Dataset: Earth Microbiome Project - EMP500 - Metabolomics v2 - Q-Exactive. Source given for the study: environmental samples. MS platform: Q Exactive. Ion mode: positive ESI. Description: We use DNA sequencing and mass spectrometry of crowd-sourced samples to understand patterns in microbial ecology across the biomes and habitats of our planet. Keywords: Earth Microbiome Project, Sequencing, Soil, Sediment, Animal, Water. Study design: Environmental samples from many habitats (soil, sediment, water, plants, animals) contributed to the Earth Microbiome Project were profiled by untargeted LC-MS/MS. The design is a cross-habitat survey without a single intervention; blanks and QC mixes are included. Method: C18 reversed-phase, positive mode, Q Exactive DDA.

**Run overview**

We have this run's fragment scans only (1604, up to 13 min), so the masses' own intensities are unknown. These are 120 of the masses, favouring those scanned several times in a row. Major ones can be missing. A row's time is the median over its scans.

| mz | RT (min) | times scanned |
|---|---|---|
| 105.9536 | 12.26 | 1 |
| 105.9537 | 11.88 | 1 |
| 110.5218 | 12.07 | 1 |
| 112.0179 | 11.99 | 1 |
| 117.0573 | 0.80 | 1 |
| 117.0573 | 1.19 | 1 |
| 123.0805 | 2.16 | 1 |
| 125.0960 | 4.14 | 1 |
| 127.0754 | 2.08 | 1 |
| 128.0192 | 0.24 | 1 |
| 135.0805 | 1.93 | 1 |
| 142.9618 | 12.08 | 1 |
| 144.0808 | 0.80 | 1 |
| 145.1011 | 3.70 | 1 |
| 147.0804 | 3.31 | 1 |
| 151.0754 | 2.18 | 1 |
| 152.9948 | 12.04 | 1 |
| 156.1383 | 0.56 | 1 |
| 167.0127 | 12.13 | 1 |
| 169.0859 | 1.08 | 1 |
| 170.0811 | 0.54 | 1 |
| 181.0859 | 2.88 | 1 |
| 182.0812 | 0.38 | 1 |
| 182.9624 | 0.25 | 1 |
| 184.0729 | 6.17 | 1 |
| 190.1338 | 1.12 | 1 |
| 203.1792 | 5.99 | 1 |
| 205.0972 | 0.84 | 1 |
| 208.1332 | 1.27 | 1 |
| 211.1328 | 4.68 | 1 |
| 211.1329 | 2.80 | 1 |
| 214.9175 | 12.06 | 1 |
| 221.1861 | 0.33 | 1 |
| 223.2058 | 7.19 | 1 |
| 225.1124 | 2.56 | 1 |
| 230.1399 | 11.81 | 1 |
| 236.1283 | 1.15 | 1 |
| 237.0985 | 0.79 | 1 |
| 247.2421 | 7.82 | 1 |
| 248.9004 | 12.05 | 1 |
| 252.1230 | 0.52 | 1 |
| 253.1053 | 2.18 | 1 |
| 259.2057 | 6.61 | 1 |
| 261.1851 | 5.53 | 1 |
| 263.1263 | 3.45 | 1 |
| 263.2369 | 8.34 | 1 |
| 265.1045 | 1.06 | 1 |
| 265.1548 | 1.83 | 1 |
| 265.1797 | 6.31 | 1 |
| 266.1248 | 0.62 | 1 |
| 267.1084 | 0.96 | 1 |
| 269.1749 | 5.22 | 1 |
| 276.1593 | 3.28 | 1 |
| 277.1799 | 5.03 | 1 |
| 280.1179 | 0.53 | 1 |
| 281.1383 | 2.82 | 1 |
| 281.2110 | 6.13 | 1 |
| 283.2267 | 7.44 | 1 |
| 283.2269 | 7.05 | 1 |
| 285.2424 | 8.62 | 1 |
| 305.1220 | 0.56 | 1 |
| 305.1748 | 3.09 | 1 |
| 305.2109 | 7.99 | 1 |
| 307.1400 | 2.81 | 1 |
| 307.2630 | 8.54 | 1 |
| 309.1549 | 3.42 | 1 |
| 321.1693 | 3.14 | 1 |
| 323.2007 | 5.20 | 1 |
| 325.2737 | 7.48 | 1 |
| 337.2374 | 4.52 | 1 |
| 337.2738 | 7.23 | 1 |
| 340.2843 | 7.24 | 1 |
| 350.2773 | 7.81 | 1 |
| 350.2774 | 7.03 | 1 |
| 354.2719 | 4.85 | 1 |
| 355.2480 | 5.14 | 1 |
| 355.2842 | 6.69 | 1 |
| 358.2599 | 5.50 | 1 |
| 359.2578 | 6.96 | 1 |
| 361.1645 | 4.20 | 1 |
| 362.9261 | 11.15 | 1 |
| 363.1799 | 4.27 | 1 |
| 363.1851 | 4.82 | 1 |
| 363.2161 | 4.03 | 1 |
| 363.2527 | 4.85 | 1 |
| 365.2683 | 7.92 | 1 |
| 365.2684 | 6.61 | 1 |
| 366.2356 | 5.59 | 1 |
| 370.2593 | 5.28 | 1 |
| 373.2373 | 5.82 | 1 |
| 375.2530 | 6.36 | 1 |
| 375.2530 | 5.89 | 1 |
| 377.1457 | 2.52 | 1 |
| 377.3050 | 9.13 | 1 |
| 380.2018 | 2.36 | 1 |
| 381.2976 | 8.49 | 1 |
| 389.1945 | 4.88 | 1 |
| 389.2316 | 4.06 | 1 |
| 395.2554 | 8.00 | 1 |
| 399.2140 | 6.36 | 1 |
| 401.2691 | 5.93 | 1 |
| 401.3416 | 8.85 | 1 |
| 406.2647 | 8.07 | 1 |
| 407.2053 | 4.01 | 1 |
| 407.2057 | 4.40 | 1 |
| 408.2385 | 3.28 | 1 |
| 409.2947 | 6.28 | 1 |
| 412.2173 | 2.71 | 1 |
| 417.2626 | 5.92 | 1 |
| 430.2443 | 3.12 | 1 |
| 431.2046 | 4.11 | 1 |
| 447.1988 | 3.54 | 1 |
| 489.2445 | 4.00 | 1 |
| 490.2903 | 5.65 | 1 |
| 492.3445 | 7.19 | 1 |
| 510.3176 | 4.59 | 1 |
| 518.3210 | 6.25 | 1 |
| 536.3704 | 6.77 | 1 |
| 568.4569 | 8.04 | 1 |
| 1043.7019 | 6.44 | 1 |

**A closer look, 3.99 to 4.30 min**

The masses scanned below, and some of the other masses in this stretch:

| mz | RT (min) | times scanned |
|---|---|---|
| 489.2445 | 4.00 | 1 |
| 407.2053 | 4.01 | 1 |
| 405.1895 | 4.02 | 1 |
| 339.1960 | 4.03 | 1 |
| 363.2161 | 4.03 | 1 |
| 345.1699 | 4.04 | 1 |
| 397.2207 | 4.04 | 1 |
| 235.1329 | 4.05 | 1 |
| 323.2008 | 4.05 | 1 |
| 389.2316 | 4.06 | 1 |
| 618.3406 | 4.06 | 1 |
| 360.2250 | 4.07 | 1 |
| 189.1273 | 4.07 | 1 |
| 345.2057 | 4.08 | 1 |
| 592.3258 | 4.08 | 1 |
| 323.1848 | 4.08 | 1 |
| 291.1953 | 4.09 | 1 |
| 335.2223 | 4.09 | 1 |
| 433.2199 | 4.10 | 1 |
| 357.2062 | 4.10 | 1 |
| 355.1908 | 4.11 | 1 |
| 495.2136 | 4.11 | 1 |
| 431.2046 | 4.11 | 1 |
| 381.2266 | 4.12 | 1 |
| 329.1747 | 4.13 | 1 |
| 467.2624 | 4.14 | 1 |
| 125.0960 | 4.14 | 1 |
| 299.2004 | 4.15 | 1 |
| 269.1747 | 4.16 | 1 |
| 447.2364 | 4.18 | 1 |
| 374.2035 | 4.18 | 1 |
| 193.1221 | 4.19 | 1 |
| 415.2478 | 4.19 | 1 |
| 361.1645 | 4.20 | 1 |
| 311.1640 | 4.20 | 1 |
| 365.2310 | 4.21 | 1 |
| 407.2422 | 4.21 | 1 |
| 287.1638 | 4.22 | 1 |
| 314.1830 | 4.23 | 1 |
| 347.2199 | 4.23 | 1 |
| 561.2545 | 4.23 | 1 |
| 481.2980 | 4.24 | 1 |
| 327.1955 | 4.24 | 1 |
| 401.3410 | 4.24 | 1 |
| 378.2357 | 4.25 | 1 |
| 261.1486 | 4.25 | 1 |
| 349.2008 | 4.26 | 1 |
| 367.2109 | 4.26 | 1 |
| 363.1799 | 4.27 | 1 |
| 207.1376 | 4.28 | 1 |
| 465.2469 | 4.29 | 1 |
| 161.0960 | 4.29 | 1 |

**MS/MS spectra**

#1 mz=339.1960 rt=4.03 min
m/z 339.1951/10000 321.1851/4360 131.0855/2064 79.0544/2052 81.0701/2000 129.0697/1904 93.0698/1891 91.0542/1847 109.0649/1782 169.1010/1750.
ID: The ion is C22H27O3+.
Peak assignments:
  79.0544 = C6H7+
  81.0701 = C6H9+
  91.0542 = C7H7+
  93.0698 = C7H9+
  109.0649 = C7H9O+
  129.0697 = C10H9+
  169.1010 = C13H13+
  321.1851 = C22H25O2+ (H2O lost)
  339.1951 = C22H27O3+ (precursor)

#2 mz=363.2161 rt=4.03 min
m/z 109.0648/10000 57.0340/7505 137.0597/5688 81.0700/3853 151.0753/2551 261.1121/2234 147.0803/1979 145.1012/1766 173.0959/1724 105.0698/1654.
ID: The ion is C21H31O5+.
Peak assignments:
  57.0340 = C3H5O+
  81.0700 = C6H9+
  105.0698 = C8H9+
  109.0648 = C7H9O+
  137.0597 = C8H9O2+
  147.0803 = C10H11O+
  151.0753 = C9H11O2+
  173.0959 = C12H13O+
  261.1121 = C15H17O4+

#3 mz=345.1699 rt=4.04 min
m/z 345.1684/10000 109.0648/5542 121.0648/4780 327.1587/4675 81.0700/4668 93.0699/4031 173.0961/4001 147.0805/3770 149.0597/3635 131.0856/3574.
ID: The ion is C20H25O5+.
Peak assignments:
  81.0700 = C6H9+
  93.0699 = C7H9+
  109.0648 = C7H9O+
  121.0648 = C8H9O+
  147.0805 = C10H11O+
  149.0597 = C9H9O2+
  173.0961 = C12H13O+
  327.1587 = C20H23O4+ (H2O lost)
  345.1684 = C20H25O5+ (precursor)

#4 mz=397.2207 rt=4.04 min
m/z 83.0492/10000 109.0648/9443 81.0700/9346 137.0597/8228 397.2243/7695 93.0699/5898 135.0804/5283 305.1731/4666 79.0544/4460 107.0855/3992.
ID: Best formula C21H32O7 as [M+H]+; not identified further.
Peak assignments:
  79.0544 = C6H7+
  81.0700 = C6H9+
  83.0492 = C5H7O+
  93.0699 = C7H9+
  107.0855 = C8H11+
  109.0648 = C7H9O+
  137.0597 = C8H9O2+
  397.2243 = C21H33O7+ (precursor)

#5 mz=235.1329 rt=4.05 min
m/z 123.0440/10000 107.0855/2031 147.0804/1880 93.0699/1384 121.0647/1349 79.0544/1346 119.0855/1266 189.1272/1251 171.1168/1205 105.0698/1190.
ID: The ion is C14H19O3+.
Peak assignments:
  79.0544 = C6H7+
  93.0699 = C7H9+
  105.0698 = C8H9+
  107.0855 = C8H11+
  119.0855 = C9H11+
  121.0647 = C8H9O+
  123.0440 = C7H7O2+
  147.0804 = C10H11O+ (C4H8O2 lost)
  171.1168 = C13H15+ (CH2O2 + H2O lost)
  189.1272 = C13H17O+ (CH2O2 lost)

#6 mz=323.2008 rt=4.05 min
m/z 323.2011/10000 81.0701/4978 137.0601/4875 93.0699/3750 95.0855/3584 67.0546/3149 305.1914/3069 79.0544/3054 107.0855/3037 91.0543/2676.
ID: The ion is C22H27O2+.
Peak assignments:
  67.0546 = C5H7+
  79.0544 = C6H7+
  81.0701 = C6H9+
  91.0543 = C7H7+
  93.0699 = C7H9+
  95.0855 = C7H11+
  107.0855 = C8H11+
  137.0601 = C8H9O2+
  323.2011 = C22H27O2+ (precursor)

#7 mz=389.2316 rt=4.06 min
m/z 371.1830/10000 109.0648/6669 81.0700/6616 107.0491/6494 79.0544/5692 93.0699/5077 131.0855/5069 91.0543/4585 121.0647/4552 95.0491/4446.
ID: Best ion formula, uncertain: C23H33O5+. This ion alone may not settle the call.
Peak assignments:
  79.0544 = C6H7+
  81.0700 = C6H9+
  91.0543 = C7H7+
  93.0699 = C7H9+
  95.0491 = C6H7O+
  107.0491 = C7H7O+
  109.0648 = C7H9O+
  121.0647 = C8H9O+

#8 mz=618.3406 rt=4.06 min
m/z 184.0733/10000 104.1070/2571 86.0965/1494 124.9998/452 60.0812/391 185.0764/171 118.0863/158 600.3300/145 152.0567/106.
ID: A weak lead: PC 22:4;O2, C30H52NO10P, [M+H]+. This scan alone may not settle the call.
Peak assignments:
  86.0965 = C5H12N+
  104.1070 = C5H14NO+
  124.9998 = C2H6O4P+
  184.0733 = C5H15NO4P+

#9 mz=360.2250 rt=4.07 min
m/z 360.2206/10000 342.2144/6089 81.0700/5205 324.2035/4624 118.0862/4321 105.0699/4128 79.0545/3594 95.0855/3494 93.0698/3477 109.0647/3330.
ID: Ion C22H31O4+, likely [M+H]+ of C22H30O4; structure open. The selected precursor is its M+1 isotope peak.

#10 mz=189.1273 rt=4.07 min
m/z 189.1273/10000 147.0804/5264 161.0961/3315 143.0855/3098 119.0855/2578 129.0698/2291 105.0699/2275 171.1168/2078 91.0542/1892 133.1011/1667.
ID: The ion is C13H17O+.
Peak assignments:
  91.0542 = C7H7+ (C6H10O lost)
  105.0699 = C8H9+ (C5H8O lost)
  119.0855 = C9H11+ (C4H6O lost)
  129.0698 = C10H9+ (C3H8O lost)
  143.0855 = C11H11+ (C2H6O lost)
  147.0804 = C10H11O+ (C3H6 lost)
  161.0961 = C11H13O+ (C2H4 lost)
  171.1168 = C13H15+ (H2O lost)
  189.1273 = C13H17O+ (precursor)

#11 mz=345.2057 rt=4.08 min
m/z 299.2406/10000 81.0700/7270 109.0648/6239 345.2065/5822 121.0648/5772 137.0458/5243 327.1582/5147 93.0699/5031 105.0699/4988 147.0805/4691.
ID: Ion C21H29O4+, likely [M+H]+ of C21H28O4; structure open.
Peak assignments:
  81.0700 = C6H9+
  93.0699 = C7H9+
  105.0699 = C8H9+
  109.0648 = C7H9O+
  121.0648 = C8H9O+
  147.0805 = C10H11O+
  345.2065 = C21H29O4+ (precursor)
Candidates for C21H28O4 [M+H]+, with the chance of each:
  Formebolone, CC12C=C(C=O)C(=O)C=C1CCC1C2C(O)CC2(C)C1CCC2(C)O (41%)
  not listed (59%)

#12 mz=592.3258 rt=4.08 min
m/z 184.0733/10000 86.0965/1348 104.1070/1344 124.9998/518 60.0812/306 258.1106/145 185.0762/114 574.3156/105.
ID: [M+H]+ of C28H50NO10P; a weak lead is 2-(prostaglandin H2)-glycero-3-phosphocholine, CCCCCC(O)C=CC1C2CC(OO2)C1CC=CCCCC(=O)OC(CO)COP(=O)([O-])OCC[N+](C)(C)C or something close to it.
Peak assignments:
  86.0965 = C5H12N+
  104.1070 = C5H14NO+
  124.9998 = C2H6O4P+
  184.0733 = C5H15NO4P+
Candidates for C28H50NO10P [M+H]+, with the chance of each:
  2-(prostaglandin H2)-glycero-3-phosphocholine, CCCCCC(O)C=CC1C2CC(OO2)C1CC=CCCCC(=O)OC(CO)COP(=O)([O-])OCC[N+](C)(C)C (16%)
  2-(prostaglandin E2)-glycero-3-phosphocholine, CCCCCC(O)C=CC1C(O)CC(=O)C1CC=CCCCC(=O)OC(CO)COP(=O)([O-])OCC[N+](C)(C)C (12%)
  not listed (72%)

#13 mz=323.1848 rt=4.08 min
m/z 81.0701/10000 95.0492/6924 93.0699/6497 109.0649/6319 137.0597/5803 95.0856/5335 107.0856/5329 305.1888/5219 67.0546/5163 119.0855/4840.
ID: Best ion formula, uncertain: C18H27O5+.
Peak assignments:
  67.0546 = C5H7+
  81.0701 = C6H9+
  93.0699 = C7H9+
  95.0492 = C6H7O+
  95.0856 = C7H11+
  107.0856 = C8H11+
  109.0649 = C7H9O+
  119.0855 = C9H11+
  137.0597 = C8H9O2+

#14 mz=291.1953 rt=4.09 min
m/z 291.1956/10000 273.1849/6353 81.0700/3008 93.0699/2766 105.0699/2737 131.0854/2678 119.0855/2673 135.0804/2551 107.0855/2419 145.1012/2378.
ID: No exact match. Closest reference: Prostaglandin A1, CCCCCC(O)C=CC1C=CC(=O)C1CCCCCCC(=O)O ([M+H-H2O]+ 319.2268), shifted by -28.0313 (-C2H4). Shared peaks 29, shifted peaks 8. That gives C18H27O3+. The scaffold is a hypothesis.
Peak assignments:
  81.0700 = C6H9+
  93.0699 = C7H9+
  105.0699 = C8H9+
  107.0855 = C8H11+
  119.0855 = C9H11+
  273.1849 = C18H25O2+ (H2O lost)
  291.1956 = C18H27O3+ (precursor)

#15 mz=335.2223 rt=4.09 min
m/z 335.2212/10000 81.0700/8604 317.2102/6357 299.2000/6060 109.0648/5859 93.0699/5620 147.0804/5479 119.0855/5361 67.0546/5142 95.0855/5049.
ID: The ion is C20H31O4+.
Peak assignments:
  67.0546 = C5H7+
  81.0700 = C6H9+
  93.0699 = C7H9+
  95.0855 = C7H11+
  109.0648 = C7H9O+
  119.0855 = C9H11+
  147.0804 = C10H11O+
  299.2000 = C20H27O2+ (2 H2O lost)
  317.2102 = C20H29O3+ (H2O lost)
  335.2212 = C20H31O4+ (precursor)

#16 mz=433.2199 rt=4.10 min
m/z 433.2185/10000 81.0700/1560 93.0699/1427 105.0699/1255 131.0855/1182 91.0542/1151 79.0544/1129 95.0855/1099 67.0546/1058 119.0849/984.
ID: Best ion formula, uncertain: C22H34NaO7+. This ion alone may not settle the call.
Peak assignments:
  67.0546 = C5H7+
  79.0544 = C6H7+
  81.0700 = C6H9+
  91.0542 = C7H7+
  93.0699 = C7H9+
  95.0855 = C7H11+
  105.0699 = C8H9+
  119.0849 = C9H11+
  433.2185 = C22H34NaO7+ (precursor)

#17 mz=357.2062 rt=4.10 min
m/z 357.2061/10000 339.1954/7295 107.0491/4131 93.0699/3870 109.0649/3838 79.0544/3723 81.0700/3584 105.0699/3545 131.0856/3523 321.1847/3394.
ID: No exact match. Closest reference: Plomestane, C#CCC12CCC(=O)C=C1CCC1C3CCC(=O)C3(C)CCC12 ([M+H]+ 311.2006), shifted by +46.0055 (+CH2O2). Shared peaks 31, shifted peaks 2. Ion C22H29O4+, neutral C22H28O4. The link is tentative.
Peak assignments:
  79.0544 = C6H7+
  81.0700 = C6H9+
  93.0699 = C7H9+
  105.0699 = C8H9+
  107.0491 = C7H7O+
  109.0649 = C7H9O+
  321.1847 = C22H25O2+ (2 H2O lost)
  339.1954 = C22H27O3+ (H2O lost)
  357.2061 = C22H29O4+ (precursor)

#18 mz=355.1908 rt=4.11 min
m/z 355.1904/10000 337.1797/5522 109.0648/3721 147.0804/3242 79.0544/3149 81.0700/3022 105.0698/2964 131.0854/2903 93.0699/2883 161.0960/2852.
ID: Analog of Canrenoic acid (CC12CCC(=O)C=C1C=CC1C2CCC2(C)C1CCC2(O)CCC(=O)O); mass difference -4.0313, -H4. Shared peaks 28, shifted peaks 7. That gives C22H26O4 ([M+H]+). The formula is firmer than the structure.
Peak assignments:
  79.0544 = C6H7+
  81.0700 = C6H9+
  93.0699 = C7H9+
  105.0698 = C8H9+
  109.0648 = C7H9O+
  147.0804 = C10H11O+
  161.0960 = C11H13O+
  355.1904 = C22H27O4+ (precursor)

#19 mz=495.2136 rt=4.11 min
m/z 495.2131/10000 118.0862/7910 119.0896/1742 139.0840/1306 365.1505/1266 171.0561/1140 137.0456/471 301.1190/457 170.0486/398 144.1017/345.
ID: Low-mass fragments fit 137.0456 C5H5N4O+, 118.0862 C5H12NO2+. No formula scored well. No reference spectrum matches.

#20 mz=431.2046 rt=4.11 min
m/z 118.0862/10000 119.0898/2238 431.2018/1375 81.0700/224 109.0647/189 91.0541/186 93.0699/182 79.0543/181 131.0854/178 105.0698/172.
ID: Best ion formula, uncertain: C22H32NaO7+. This ion alone may not settle the call. Some main peaks are unassigned, so the spectrum may be mixed.

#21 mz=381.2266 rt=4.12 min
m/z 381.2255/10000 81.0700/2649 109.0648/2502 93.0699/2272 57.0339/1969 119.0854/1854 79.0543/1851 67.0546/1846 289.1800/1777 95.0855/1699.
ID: Ion C21H33O6+, likely [M+H]+ of C21H32O6; structure open.
Peak assignments:
  57.0339 = C3H5O+
  67.0546 = C5H7+
  79.0543 = C6H7+
  81.0700 = C6H9+
  93.0699 = C7H9+
  95.0855 = C7H11+
  109.0648 = C7H9O+
  119.0854 = C9H11+
  289.1800 = C18H25O3+ (C3H8O3 lost)
  381.2255 = C21H33O6+ (precursor)

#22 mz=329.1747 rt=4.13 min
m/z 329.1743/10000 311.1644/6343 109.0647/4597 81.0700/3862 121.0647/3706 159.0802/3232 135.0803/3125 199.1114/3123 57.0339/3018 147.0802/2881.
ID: The ion is C20H25O4+.
Peak assignments:
  57.0339 = C3H5O+
  81.0700 = C6H9+
  109.0647 = C7H9O+
  121.0647 = C8H9O+
  147.0802 = C10H11O+
  159.0802 = C11H11O+
  199.1114 = C14H15O+
  311.1644 = C20H23O3+ (H2O lost)
  329.1743 = C20H25O4+ (precursor)

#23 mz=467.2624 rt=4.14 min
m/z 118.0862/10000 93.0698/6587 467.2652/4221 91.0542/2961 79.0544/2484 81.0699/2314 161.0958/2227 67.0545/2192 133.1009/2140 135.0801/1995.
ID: Best ion formula, uncertain: C23H40NaO8+. This scan alone may not settle the call.
Peak assignments:
  67.0545 = C5H7+
  79.0544 = C6H7+
  81.0699 = C6H9+
  91.0542 = C7H7+
  93.0698 = C7H9+
  161.0958 = C11H13O+
  467.2652 = C23H40NaO8+ (precursor)

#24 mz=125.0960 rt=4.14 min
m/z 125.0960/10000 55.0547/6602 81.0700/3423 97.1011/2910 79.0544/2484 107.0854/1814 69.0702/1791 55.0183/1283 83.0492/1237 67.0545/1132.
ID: The ion is C8H13O+.
Peak assignments:
  55.0183 = C3H3O+ (C5H10 lost)
  55.0547 = C4H7+ (C4H6O lost)
  67.0545 = C5H7+ (C3H6O lost)
  69.0702 = C5H9+ (C3H4O lost)
  79.0544 = C6H7+ (C2H6O lost)
  81.0700 = C6H9+ (C2H4O lost)
  83.0492 = C5H7O+ (C3H6 lost)
  97.1011 = C7H13+ (CO lost)
  107.0854 = C8H11+ (H2O lost)
  125.0960 = C8H13O+ (precursor)

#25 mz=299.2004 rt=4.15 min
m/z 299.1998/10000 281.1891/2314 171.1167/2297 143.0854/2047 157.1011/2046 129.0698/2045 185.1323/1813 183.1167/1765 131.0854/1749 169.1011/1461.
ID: The ion is C20H27O2+.
Peak assignments:
  129.0698 = C10H9+
  143.0854 = C11H11+
  157.1011 = C12H13+
  169.1011 = C13H13+
  171.1167 = C13H15+
  183.1167 = C14H15+
  185.1323 = C14H17+
  281.1891 = C20H25O+ (H2O lost)
  299.1998 = C20H27O2+ (precursor)

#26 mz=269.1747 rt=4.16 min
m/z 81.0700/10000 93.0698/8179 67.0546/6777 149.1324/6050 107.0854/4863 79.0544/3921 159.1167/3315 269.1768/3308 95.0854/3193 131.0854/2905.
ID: The ion is C15H25O4+.
Peak assignments:
  67.0546 = C5H7+
  79.0544 = C6H7+
  81.0700 = C6H9+
  93.0698 = C7H9+
  95.0854 = C7H11+
  107.0854 = C8H11+
  149.1324 = C11H17+
  159.1167 = C12H15+
  269.1768 = C15H25O4+ (precursor)

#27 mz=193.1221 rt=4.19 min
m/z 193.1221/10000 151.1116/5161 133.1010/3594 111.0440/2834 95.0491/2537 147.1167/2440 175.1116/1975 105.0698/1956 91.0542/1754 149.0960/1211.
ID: The ion is C12H17O2+.
Peak assignments:
  91.0542 = C7H7+
  95.0491 = C6H7O+ (C6H10O lost)
  105.0698 = C8H9+ (C4H8O2 lost)
  111.0440 = C6H7O2+ (C6H10 lost)
  147.1167 = C11H15+ (CH2O2 lost)
  149.0960 = C10H13O+ (C2H4O lost)
  151.1116 = C10H15O+ (C2H2O lost)
  175.1116 = C12H15O+ (H2O lost)
  193.1221 = C12H17O2+ (precursor)

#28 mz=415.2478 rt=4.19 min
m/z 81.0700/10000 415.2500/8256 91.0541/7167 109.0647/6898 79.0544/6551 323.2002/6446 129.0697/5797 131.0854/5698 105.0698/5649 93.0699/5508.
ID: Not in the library, but it fragments like Bufarenogin (CC12CCC(O)CC1CCC1C2C(=O)C(O)C2(C)C(c3ccc(=O)oc3)CCC12O) offset by -1.9793 = +CH2 -O. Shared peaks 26, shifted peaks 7. That gives C25H34O5 ([M+H]+). The link is tentative.
Peak assignments:
  79.0544 = C6H7+
  81.0700 = C6H9+
  91.0541 = C7H7+
  93.0699 = C7H9+
  105.0698 = C8H9+
  109.0647 = C7H9O+
  129.0697 = C10H9+
  415.2500 = C25H35O5+ (precursor)

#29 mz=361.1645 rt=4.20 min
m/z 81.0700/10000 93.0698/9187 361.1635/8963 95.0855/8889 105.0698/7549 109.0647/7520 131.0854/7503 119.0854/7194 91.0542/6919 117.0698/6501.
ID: [M+H]+ of C20H24O6, probably Triptolide, CC(C)C12OC1C1OC13C1(C)CCC4=C(COC4=O)C1CC1OC13C2O.
Peak assignments:
  81.0700 = C6H9+
  91.0542 = C7H7+
  93.0698 = C7H9+
  95.0855 = C7H11+
  105.0698 = C8H9+
  109.0647 = C7H9O+
  117.0698 = C9H9+
  119.0854 = C9H11+
  361.1635 = C20H25O6+ (precursor)
Candidates for C20H24O6 [M+H]+, with the chance of each:
  Triptolide, CC(C)C12OC1C1OC13C1(C)CCC4=C(COC4=O)C1CC1OC13C2O (80%)
  CC(CO)C1CC2OC23C2(C)CCC4=C(COC4=O)C2CC2OC23C1=O (4%)
  C=C1CCC2C3(C)CCCC24C(OC3=O)OC(C2=CC(=O)OC2O)CC14 (3%)
  not listed (13%)

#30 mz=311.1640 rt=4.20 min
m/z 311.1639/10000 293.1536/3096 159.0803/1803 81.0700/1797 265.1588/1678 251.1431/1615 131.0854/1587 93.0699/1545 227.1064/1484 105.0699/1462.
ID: The ion is C20H23O3+.
Peak assignments:
  81.0700 = C6H9+
  93.0699 = C7H9+
  105.0699 = C8H9+
  159.0803 = C11H11O+
  227.1064 = C15H15O2+ (C5H8O lost)
  251.1431 = C18H19O+ (C2H4O2 lost)
  265.1588 = C19H21O+ (CH2O2 lost)
  293.1536 = C20H21O2+ (H2O lost)
  311.1639 = C20H23O3+ (precursor)

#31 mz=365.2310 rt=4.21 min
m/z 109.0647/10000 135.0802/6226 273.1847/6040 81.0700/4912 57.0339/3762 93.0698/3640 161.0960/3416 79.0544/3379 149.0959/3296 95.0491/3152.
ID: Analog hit: 4-acetyloxy-8-(3-oxo-2-pent-2-enylcyclopenten-1-yl)octanoic acid | CCC=CCC1=C(CCCCC(CCC(=O)O)OC(C)=O)CCC1=O | [M+H]+ | delta +14.0157 | +CH2. 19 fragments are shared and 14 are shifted. That gives C21H32O5 ([M+H]+). The link is tentative.
Peak assignments:
  57.0339 = C3H5O+
  79.0544 = C6H7+
  81.0700 = C6H9+
  93.0698 = C7H9+
  95.0491 = C6H7O+
  109.0647 = C7H9O+
  149.0959 = C10H13O+
  161.0960 = C11H13O+

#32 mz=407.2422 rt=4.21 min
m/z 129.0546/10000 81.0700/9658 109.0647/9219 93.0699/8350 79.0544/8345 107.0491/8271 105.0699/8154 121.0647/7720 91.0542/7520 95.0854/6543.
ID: Ion C23H35O6+, likely [M+H]+ of C23H34O6; structure open.
Peak assignments:
  79.0544 = C6H7+
  81.0700 = C6H9+
  91.0542 = C7H7+
  93.0699 = C7H9+
  95.0854 = C7H11+
  105.0699 = C8H9+
  107.0491 = C7H7O+
  109.0647 = C7H9O+
  121.0647 = C8H9O+
  129.0546 = C6H9O3+

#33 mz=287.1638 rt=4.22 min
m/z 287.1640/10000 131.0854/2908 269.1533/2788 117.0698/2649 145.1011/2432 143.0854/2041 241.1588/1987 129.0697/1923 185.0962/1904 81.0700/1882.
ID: The ion is C18H23O3+.
Peak assignments:
  81.0700 = C6H9+
  117.0698 = C9H9+
  129.0697 = C10H9+
  143.0854 = C11H11+
  185.0962 = C13H13O+
  241.1588 = C17H21O+ (CH2O2 lost)
  269.1533 = C18H21O2+ (H2O lost)
  287.1640 = C18H23O3+ (precursor)

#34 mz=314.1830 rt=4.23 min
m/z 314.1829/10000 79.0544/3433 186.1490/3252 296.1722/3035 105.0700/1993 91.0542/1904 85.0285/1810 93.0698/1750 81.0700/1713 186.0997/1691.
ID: The ion is C20H25O3+. The selected precursor is its M+1 isotope peak.

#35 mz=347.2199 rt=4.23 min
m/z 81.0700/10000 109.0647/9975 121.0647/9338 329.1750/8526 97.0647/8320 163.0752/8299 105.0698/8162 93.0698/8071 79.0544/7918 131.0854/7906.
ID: Best ion formula, uncertain: C19H32NaO4+. This ion alone may not settle the call.
Peak assignments:
  79.0544 = C6H7+
  81.0700 = C6H9+
  93.0698 = C7H9+
  97.0647 = C6H9O+
  105.0698 = C8H9+
  109.0647 = C7H9O+
  121.0647 = C8H9O+
  163.0752 = C10H11O2+

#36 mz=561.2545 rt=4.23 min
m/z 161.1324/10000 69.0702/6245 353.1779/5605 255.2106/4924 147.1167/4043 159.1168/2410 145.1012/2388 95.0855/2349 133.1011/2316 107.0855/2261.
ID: Best ion formula, uncertain: C27H45O8S2+.
Peak assignments:
  69.0702 = C5H9+
  95.0855 = C7H11+
  107.0855 = C8H11+
  147.1167 = C11H15+
  159.1168 = C12H15+
  161.1324 = C12H17+
  255.2106 = C19H27+
  353.1779 = C19H29O4S+

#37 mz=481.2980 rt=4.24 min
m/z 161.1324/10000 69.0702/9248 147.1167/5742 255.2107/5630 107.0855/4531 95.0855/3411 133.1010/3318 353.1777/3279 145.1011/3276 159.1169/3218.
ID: Precursor ion composition C27H45O5S+; no structure assigned.
Peak assignments:
  69.0702 = C5H9+
  95.0855 = C7H11+
  107.0855 = C8H11+
  147.1167 = C11H15+
  159.1169 = C12H15+
  161.1324 = C12H17+
  255.2107 = C19H27+
  353.1777 = C19H29O4S+

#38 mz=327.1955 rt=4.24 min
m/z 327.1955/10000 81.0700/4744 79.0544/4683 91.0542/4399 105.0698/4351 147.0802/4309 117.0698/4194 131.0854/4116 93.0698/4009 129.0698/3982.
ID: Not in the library, but it fragments like Etonogestrel (C#CC1(O)CCC2C3CCC4=CC(=O)CCC4C3C(=C)CC21CC) offset by +1.9793 = +O -CH2. (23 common, 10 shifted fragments) Formula C21H26O3, [M+H]+. Treat the relationship as a lead only.
Peak assignments:
  79.0544 = C6H7+
  81.0700 = C6H9+
  91.0542 = C7H7+
  93.0698 = C7H9+
  105.0698 = C8H9+
  117.0698 = C9H9+
  129.0698 = C10H9+
  147.0802 = C10H11O+
  327.1955 = C21H27O3+ (precursor)

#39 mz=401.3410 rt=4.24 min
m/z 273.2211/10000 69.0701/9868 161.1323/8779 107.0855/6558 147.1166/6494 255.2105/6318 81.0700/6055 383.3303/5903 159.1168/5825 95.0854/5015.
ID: The ion is C27H45O2+.
Peak assignments:
  69.0701 = C5H9+
  81.0700 = C6H9+
  95.0854 = C7H11+
  107.0855 = C8H11+
  147.1166 = C11H15+
  159.1168 = C12H15+
  161.1323 = C12H17+
  255.2105 = C19H27+
  273.2211 = C19H29O+
  383.3303 = C27H43O+ (H2O lost)

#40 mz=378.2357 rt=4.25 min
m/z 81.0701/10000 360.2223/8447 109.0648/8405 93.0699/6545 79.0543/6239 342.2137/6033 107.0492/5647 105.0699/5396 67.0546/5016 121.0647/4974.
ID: Losses from the precursor: 2 H2O to 342.2137. Low-mass fragments fit 121.0647 C8H9O+, 109.0648 C7H9O+, 107.0492 C7H7O+, 105.0699 C8H9+, 93.0699 C7H9+, 81.0701 C6H9+, 79.0543 C6H7+, 67.0546 C5H7+. No formula scored well. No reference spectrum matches.

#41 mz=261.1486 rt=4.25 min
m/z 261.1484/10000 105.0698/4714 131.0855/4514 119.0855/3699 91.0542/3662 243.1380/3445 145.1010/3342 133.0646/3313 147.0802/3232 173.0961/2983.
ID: The ion is C16H21O3+.
Peak assignments:
  91.0542 = C7H7+
  105.0698 = C8H9+
  119.0855 = C9H11+
  133.0646 = C9H9O+
  147.0802 = C10H11O+
  173.0961 = C12H13O+ (C4H8O2 lost)
  243.1380 = C16H19O2+ (H2O lost)
  261.1484 = C16H21O3+ (precursor)

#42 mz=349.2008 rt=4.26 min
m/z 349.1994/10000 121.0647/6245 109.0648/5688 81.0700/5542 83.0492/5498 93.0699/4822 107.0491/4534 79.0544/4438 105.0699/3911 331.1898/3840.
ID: The ion is C20H29O5+.
Peak assignments:
  79.0544 = C6H7+
  81.0700 = C6H9+
  83.0492 = C5H7O+
  93.0699 = C7H9+
  105.0699 = C8H9+
  107.0491 = C7H7O+
  109.0648 = C7H9O+
  121.0647 = C8H9O+
  331.1898 = C20H27O4+ (H2O lost)
  349.1994 = C20H29O5+ (precursor)

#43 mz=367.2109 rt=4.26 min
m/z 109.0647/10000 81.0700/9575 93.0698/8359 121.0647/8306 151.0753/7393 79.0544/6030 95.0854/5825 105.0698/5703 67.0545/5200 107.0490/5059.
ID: Best ion formula, uncertain: C20H31O6+.
Peak assignments:
  67.0545 = C5H7+
  79.0544 = C6H7+
  81.0700 = C6H9+
  93.0698 = C7H9+
  95.0854 = C7H11+
  105.0698 = C8H9+
  107.0490 = C7H7O+
  109.0647 = C7H9O+
  121.0647 = C8H9O+
  151.0753 = C9H11O2+

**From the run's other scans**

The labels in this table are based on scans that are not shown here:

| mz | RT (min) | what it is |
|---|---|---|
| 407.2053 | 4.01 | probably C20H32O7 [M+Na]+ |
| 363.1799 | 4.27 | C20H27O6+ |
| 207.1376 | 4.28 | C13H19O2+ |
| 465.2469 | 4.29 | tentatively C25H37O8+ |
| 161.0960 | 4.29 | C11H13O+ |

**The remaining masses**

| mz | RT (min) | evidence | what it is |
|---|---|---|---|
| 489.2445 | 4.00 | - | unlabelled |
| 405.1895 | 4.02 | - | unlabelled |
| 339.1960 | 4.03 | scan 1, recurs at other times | C22H27O3+ (perhaps background, or a peak's tail) |
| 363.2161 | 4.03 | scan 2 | C21H31O5+ |
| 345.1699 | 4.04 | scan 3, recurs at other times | C20H25O5+ (perhaps background, or a peak's tail) |
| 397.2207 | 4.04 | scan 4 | probably C21H32O7 [M+H]+ |
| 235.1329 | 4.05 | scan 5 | C14H19O3+, in a PEG-type series, so probably a contaminant |
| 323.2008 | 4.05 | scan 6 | C22H27O2+ |
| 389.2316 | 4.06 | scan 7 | tentatively C23H33O5+ |
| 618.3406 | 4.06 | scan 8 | tentatively PC 22:4;O2, C30H52NO10P [M+H]+ |
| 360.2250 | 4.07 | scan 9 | perhaps an isotope peak of C22H31O4+ |
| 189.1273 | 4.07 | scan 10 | C13H17O+ |
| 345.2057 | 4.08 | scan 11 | probably C21H28O4 [M+H]+ |
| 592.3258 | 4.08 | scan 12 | tentatively 2-(prostaglandin H2)-glycero-3-phosphocholine or an isomer, C28H50NO10P [M+H]+ |
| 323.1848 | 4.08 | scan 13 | tentatively C18H27O5+ |
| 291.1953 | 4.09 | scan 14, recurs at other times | C18H27O3+ (perhaps background, or a peak's tail) |
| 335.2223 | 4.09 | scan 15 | C20H31O4+ |
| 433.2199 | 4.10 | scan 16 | tentatively C22H34NaO7+ |
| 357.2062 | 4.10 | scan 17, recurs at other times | probably C22H28O4 [M+H]+ (perhaps background, or a peak's tail) |
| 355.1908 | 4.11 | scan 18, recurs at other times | probably C22H26O4 [M+H]+ (perhaps background, or a peak's tail) |
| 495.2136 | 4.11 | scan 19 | unlabelled |
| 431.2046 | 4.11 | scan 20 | tentatively C22H32NaO7+ (the spectrum may be mixed) |
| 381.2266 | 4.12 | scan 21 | probably C21H32O6 [M+H]+ |
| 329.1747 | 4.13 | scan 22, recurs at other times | C20H25O4+ (perhaps background, or a peak's tail) |
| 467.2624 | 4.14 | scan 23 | tentatively C23H40NaO8+ |
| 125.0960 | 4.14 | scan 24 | C8H13O+ |
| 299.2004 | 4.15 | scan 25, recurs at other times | C20H27O2+ (perhaps background, or a peak's tail) |
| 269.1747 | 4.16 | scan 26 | C15H25O4+ |
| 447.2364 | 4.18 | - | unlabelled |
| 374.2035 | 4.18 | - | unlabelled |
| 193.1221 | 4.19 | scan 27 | C12H17O2+ |
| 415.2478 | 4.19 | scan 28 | probably C25H34O5 [M+H]+ |
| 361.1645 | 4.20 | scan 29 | likely Triptolide, C20H24O6 [M+H]+ |
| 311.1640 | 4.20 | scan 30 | C20H23O3+ |
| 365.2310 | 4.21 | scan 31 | probably C21H32O5 [M+H]+ |
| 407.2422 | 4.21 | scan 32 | probably C23H34O6 [M+H]+ |
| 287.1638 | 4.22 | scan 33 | C18H23O3+ |
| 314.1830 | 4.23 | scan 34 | perhaps an isotope peak of C20H25O3+ |
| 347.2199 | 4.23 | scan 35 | tentatively C19H32NaO4+ |
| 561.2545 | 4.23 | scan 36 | tentatively C27H45O8S2+ |
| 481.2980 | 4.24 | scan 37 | C27H45O5S+ |
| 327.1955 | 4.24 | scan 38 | probably C21H26O3 [M+H]+ |
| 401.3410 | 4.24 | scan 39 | C27H45O2+ |
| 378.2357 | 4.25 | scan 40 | unlabelled |
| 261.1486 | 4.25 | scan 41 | C16H21O3+ |
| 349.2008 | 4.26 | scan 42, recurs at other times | C20H29O5+ (perhaps background, or a peak's tail) |
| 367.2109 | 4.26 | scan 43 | tentatively C20H31O6+ |